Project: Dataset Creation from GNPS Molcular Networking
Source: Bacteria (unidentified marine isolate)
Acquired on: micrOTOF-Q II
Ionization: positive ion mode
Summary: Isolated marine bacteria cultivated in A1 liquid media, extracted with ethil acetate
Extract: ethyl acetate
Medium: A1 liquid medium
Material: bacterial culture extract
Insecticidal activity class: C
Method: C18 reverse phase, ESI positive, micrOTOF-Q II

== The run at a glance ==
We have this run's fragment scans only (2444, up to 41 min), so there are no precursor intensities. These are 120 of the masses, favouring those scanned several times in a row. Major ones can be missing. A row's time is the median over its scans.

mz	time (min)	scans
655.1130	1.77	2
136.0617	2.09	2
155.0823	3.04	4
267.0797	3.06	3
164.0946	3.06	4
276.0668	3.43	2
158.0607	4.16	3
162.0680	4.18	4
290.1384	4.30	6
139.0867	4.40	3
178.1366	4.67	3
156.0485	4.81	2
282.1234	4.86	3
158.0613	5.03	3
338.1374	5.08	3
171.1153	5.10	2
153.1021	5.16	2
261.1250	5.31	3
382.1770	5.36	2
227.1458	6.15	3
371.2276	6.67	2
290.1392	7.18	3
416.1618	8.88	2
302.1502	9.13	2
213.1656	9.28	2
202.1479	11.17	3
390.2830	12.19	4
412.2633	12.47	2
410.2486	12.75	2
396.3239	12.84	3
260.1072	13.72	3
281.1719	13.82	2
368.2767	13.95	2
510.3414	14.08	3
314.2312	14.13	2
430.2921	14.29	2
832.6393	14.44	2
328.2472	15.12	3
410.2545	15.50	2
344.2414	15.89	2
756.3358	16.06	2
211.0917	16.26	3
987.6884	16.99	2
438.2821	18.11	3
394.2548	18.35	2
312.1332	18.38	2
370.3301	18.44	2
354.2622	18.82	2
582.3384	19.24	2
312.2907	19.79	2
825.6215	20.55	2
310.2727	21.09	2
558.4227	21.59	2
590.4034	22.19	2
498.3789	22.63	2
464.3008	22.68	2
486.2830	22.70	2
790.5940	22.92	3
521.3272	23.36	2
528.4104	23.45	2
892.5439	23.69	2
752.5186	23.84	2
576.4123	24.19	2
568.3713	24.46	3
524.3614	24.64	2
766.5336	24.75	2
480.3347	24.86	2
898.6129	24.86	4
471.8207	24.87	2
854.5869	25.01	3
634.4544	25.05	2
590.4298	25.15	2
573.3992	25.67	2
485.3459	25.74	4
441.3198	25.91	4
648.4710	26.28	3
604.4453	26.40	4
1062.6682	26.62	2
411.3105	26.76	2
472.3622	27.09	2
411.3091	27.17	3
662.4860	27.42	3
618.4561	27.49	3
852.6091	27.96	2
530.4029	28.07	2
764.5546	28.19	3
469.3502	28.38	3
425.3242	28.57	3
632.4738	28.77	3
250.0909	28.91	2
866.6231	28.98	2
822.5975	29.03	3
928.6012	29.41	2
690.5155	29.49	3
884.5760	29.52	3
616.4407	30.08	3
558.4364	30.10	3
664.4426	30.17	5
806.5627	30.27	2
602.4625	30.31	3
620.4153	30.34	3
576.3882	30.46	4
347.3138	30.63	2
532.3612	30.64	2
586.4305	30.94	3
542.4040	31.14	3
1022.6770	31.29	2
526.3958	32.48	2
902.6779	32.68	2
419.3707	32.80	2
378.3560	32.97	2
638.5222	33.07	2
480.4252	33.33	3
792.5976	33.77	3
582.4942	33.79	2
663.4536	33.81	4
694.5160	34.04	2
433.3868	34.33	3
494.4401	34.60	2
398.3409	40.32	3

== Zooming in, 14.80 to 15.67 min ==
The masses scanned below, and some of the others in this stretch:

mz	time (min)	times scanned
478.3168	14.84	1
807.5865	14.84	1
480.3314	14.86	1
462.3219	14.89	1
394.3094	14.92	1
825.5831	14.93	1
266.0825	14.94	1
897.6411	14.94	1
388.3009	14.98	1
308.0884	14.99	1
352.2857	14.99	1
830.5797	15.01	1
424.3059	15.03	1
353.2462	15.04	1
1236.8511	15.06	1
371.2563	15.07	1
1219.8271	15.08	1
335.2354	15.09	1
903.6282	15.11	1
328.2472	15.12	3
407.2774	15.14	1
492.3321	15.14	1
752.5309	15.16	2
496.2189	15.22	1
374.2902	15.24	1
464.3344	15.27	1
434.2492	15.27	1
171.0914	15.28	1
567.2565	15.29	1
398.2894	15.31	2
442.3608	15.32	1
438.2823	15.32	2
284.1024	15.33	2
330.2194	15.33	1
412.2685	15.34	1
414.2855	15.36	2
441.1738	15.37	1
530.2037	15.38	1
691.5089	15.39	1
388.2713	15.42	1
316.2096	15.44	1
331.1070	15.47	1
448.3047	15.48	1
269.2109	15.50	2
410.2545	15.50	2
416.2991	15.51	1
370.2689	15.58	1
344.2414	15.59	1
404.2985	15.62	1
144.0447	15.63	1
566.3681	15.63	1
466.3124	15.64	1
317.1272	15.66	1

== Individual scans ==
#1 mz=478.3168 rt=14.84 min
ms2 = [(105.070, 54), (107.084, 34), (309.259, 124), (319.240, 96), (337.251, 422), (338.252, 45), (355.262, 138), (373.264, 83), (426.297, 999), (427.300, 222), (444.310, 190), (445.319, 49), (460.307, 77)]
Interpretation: Ion formula probably C27H44NO6+.

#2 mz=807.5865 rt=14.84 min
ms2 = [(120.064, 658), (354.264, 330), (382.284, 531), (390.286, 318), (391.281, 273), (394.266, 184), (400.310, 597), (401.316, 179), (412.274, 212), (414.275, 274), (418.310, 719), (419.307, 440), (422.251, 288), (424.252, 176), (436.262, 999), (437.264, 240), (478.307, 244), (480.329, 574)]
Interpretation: Fragments with one fitting formula: 120.064 C4H10NO3+.

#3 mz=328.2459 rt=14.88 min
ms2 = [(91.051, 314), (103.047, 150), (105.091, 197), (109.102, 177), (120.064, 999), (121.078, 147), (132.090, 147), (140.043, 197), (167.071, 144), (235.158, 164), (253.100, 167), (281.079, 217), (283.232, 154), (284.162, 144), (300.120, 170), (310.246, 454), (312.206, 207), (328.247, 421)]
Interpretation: Fragments with one fitting formula: 120.064 C4H10NO3+, 109.102 C8H13+, 105.091 C5H13O2+.

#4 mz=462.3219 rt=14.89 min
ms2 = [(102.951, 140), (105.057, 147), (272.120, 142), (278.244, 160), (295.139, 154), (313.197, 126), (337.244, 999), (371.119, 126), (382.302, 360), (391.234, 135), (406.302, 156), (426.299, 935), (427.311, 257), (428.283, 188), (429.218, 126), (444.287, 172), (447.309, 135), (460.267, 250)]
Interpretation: Ion formula probably C27H44NO5+.

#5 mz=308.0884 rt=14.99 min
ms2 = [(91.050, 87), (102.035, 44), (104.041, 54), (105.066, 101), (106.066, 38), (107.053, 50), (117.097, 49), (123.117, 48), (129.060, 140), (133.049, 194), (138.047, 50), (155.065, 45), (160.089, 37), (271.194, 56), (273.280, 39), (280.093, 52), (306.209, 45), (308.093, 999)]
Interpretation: Neutral losses: CO to 280.093. Fragments with one fitting formula: 123.117 C9H15+.

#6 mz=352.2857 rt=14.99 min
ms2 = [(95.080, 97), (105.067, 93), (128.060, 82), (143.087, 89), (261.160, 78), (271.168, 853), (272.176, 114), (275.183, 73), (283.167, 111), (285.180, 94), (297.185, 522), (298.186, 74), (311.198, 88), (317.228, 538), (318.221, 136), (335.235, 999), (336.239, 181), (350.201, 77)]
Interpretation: Ion formula probably C21H38NO3+. Much of the strong signal is not assigned to this ion.

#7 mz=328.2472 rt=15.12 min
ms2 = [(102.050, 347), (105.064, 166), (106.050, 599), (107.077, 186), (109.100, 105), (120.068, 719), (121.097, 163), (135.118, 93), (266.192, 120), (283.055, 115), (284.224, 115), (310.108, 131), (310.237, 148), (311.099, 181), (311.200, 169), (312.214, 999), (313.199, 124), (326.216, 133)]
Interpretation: Ion formula probably C18H34NO4+.

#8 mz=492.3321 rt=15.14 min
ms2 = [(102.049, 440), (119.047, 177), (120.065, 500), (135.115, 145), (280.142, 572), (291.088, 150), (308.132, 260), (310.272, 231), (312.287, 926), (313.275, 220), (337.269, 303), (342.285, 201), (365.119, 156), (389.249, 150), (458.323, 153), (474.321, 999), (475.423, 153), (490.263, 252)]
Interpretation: Ion formula probably C28H46NO6+.

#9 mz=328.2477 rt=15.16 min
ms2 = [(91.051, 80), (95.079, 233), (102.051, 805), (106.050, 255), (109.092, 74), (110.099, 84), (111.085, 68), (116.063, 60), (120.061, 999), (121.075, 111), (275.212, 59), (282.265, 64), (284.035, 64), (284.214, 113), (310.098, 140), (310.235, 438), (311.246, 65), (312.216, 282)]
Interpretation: Ion formula probably C18H34NO4+. Much of the strong signal is not assigned to this ion.

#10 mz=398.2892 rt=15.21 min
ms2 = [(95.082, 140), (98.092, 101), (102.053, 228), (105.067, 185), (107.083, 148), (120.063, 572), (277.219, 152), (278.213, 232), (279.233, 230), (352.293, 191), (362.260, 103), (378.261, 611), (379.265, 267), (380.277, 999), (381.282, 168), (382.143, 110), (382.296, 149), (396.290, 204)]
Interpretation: Ion formula probably C22H40NO5+.

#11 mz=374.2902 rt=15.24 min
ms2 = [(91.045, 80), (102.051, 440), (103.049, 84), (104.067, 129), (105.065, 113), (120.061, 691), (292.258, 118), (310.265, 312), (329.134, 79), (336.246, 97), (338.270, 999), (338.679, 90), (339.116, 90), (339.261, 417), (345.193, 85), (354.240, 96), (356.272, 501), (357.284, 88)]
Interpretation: Ion formula probably C20H40NO5+. Much of the strong signal is not assigned to this ion.

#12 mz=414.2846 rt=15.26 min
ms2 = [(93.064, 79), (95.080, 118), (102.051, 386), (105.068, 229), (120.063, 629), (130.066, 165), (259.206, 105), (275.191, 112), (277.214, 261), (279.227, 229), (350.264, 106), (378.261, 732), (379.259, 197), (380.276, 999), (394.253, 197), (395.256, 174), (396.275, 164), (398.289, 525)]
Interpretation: C22H40NO6+; most likely C22H39NO6 as [M+H]+. No structure assigned.

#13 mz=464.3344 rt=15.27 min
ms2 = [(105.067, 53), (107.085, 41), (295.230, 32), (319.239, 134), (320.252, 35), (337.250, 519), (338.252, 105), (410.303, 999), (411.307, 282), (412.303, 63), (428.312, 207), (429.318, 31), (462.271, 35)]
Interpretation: C27H46NO5+; most likely C27H45NO5 as [M+H]+. No structure assigned. Estimated probability 0.85. Class: Steroids and steroid derivatives.
Structure candidates for C27H45NO5 [M+H]+, most likely first:
  18% CC(=O)CNC(=O)CCC(C)C1CCC2C3C(O)CC4CC(O)CCC4(C)C3CC(O)C12C
  82% not listed
Peak formulas, by exact mass:
  107.085 C8H11+
  319.239 C24H31+
  337.250 C24H33O+
  410.303 C27H40NO2+ (loss of 3 H2O)
  412.303 C23H42NO5+ (loss of C4H4)
  428.312 C27H42NO3+ (loss of 2 H2O)

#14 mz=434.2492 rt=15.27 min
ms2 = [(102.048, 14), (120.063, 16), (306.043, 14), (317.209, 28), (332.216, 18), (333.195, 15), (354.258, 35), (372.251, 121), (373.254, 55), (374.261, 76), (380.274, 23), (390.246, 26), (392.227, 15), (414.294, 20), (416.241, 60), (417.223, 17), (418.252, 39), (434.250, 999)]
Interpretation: Neutral losses: NH3 to 417.223. Formula candidates: C19H36N3O8+, score 0.63. If right, neutral C19H35N3O8, [M+H]+. Assuming C19H36N3O8+: assigned ions: 417.223 C19H33N2O8+, 416.241 C19H34N3O7+, 392.227 C18H34NO8+, 372.251 C18H34N3O5+, 332.216 C15H30N3O5+, 120.063 C4H10NO3+.

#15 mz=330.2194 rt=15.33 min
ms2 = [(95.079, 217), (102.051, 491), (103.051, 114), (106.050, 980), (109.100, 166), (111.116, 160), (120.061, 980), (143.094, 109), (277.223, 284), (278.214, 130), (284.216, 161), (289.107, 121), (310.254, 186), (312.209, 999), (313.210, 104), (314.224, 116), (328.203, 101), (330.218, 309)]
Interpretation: Neutral losses: H2O to 312.209. Fragments with one fitting formula: 111.116 C8H15+.

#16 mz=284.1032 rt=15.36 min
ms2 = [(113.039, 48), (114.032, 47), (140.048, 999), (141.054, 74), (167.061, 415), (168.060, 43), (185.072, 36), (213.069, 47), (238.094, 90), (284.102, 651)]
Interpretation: [M+H]+ of C15H13N3O3; best candidate, uncertain: 2-(9H-pyrido[3,4-b]indole-3-carbonylamino)propanoic acid, CC(NC(=O)c1cc2c(cn1)[nH]c1ccccc12)C(=O)O. This scan alone may not settle the call. Estimated probability 0.55.
Structure candidates for C15H13N3O3 [M+H]+, most likely first:
  55% 2-(9H-pyrido[3,4-b]indole-3-carbonylamino)propanoic acid, CC(NC(=O)c1cc2c(cn1)[nH]c1ccccc12)C(=O)O
  4% CC(NC(=O)c1nccc2c1[nH]c1ccccc12)C(=O)O (in silico)
  41% not listed
Peak formulas, by exact mass:
  113.039 C9H5+ (loss of C6H9N3O3)
  140.048 C10H6N+ (loss of C5H8N2O3)
  167.061 C11H7N2+ (loss of C4H7NO3)
  238.094 C14H12N3O+ (loss of CH2O2)
  284.102 precursor

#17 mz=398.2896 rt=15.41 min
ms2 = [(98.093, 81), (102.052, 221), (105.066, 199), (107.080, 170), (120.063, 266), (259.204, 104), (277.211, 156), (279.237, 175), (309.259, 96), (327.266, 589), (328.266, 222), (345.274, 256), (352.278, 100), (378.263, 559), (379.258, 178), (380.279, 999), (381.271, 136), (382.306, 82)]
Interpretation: Ion formula probably C22H40NO5+.

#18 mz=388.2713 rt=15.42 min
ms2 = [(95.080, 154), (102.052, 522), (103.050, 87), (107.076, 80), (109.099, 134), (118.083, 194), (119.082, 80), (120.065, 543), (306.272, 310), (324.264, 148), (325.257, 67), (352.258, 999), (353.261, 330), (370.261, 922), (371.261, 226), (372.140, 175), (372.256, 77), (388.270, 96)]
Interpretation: Ion formula probably C20H38NO6+.

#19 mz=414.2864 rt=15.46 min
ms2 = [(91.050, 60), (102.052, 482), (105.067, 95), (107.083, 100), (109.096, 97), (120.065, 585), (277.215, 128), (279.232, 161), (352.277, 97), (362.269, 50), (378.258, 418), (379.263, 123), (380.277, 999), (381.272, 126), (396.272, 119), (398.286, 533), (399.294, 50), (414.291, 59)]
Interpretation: C22H40NO6+; most likely C22H39NO6 as [M+H]+. No structure assigned.

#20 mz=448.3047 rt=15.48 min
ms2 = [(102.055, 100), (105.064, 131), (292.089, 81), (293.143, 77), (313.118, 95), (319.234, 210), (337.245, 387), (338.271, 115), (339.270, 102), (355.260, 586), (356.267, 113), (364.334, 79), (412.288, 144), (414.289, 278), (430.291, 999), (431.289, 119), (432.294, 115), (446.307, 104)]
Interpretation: C26H42NO5+; most likely C26H41NO5 as [M+H]+. No structure assigned. Estimated probability 0.82. Class: Steroids and steroid derivatives.
Structure candidates for C26H41NO5 [M+H]+, most likely first:
  20% 7-oxo-glycolithocholate, CC(CCC(=O)NCC(=O)O)C1CCC2C3C(=O)CC4CC(O)CCC4(C)C3CCC12C
  80% not listed
Peak formulas, by exact mass:
  102.055 C4H8NO2+
  339.270 C24H35O+ (loss of C2H7NO4)
  355.260 C24H35O2+ (loss of C2H7NO3)
  430.291 C26H40NO4+ (loss of H2O)

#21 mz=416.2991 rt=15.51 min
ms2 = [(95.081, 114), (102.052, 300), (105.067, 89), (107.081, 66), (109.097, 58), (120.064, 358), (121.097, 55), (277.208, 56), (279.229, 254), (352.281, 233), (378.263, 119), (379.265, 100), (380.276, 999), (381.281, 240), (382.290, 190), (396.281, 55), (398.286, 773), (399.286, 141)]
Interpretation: C22H42NO6+; most likely C22H41NO6 as [M+H]+. No structure assigned. Estimated probability 0.88.
Peak formulas, by exact mass:
  105.067 C8H9+
  120.064 C4H10NO3+
  279.229 C18H31O2+ (loss of C4H11NO4)
  352.281 C21H38NO3+ (loss of CH2O2 + H2O)
  380.276 C22H38NO4+ (loss of 2 H2O)
  398.286 C22H40NO5+ (loss of H2O)

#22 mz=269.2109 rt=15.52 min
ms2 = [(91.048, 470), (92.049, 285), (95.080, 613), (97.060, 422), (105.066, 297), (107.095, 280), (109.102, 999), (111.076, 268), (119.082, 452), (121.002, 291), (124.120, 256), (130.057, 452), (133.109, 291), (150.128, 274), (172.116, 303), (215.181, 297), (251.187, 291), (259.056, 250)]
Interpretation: Fragments with one fitting formula: 109.102 C8H13+.

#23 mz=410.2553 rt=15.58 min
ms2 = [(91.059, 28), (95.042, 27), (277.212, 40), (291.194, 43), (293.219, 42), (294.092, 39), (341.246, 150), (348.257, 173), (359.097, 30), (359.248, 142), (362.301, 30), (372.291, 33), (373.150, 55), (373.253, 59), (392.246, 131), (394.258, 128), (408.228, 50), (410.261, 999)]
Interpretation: Neutral losses: H2O to 392.246.

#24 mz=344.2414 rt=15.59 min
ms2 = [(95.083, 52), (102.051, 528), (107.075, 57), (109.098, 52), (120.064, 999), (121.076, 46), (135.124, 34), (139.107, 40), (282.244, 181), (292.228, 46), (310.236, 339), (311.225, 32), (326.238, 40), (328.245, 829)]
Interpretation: C18H34NO5+; most likely C18H33NO5 as [M+H]+. No structure assigned.

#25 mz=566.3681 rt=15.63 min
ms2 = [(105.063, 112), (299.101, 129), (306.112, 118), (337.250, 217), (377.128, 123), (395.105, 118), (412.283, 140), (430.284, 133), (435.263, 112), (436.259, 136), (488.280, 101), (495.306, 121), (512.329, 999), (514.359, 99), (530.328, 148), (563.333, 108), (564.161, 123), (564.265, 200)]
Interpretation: Neutral losses: 3 H2O to 512.329. Fragments with one fitting formula: 105.063 C3H9N2O2+.

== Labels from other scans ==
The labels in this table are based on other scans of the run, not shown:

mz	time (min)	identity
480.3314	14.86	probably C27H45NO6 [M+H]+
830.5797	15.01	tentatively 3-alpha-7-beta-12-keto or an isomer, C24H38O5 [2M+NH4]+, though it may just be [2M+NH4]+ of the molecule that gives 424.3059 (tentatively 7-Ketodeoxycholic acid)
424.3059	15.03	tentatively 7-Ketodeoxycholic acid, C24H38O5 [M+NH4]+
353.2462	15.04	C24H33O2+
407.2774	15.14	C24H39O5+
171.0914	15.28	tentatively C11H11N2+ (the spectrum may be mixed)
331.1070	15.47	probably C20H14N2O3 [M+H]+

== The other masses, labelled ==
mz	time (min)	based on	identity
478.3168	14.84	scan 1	tentatively C27H44NO6+
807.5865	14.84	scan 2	no label
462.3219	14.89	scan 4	tentatively C27H44NO5+
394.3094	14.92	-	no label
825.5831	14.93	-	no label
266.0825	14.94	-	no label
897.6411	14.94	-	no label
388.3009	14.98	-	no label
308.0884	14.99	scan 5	no label
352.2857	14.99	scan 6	tentatively C21H38NO3+ (the spectrum may be mixed)
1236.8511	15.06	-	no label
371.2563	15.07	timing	probably [M+H-2H2O]+ of the molecule that gives 424.3059 (tentatively 7-Ketodeoxycholic acid)
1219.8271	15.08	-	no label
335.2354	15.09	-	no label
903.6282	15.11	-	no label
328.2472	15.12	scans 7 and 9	tentatively C18H34NO4+
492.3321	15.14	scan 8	tentatively C28H46NO6+
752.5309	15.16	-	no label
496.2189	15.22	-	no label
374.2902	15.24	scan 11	tentatively C20H40NO5+ (the spectrum may be mixed)
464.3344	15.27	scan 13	probably C27H45NO5 [M+H]+
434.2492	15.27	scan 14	no label
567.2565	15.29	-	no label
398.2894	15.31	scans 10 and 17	tentatively C22H40NO5+
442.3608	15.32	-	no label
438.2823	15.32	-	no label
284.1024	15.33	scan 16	tentatively 2-(9H-pyrido[3,4-b]indole-3-carbonylamino)propanoic acid, C15H13N3O3 [M+H]+
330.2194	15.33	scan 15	no label
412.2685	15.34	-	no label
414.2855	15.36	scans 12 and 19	probably C22H39NO6 [M+H]+
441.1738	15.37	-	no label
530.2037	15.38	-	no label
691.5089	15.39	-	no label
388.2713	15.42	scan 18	tentatively C20H38NO6+
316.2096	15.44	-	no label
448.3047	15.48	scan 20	probably C26H41NO5 [M+H]+
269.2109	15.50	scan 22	no label
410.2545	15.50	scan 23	no label
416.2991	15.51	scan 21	probably C22H41NO6 [M+H]+
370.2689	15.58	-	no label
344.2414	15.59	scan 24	probably C18H33NO5 [M+H]+
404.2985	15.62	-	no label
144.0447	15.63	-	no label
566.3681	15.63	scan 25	no label
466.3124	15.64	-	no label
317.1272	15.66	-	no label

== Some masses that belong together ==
- At 15.03 min, 2 masses probably come from one molecule, tentatively 7-Ketodeoxycholic acid (C24H38O5): 424.3059 [M+NH4]+ and 371.2563 [M+H-2H2O]+.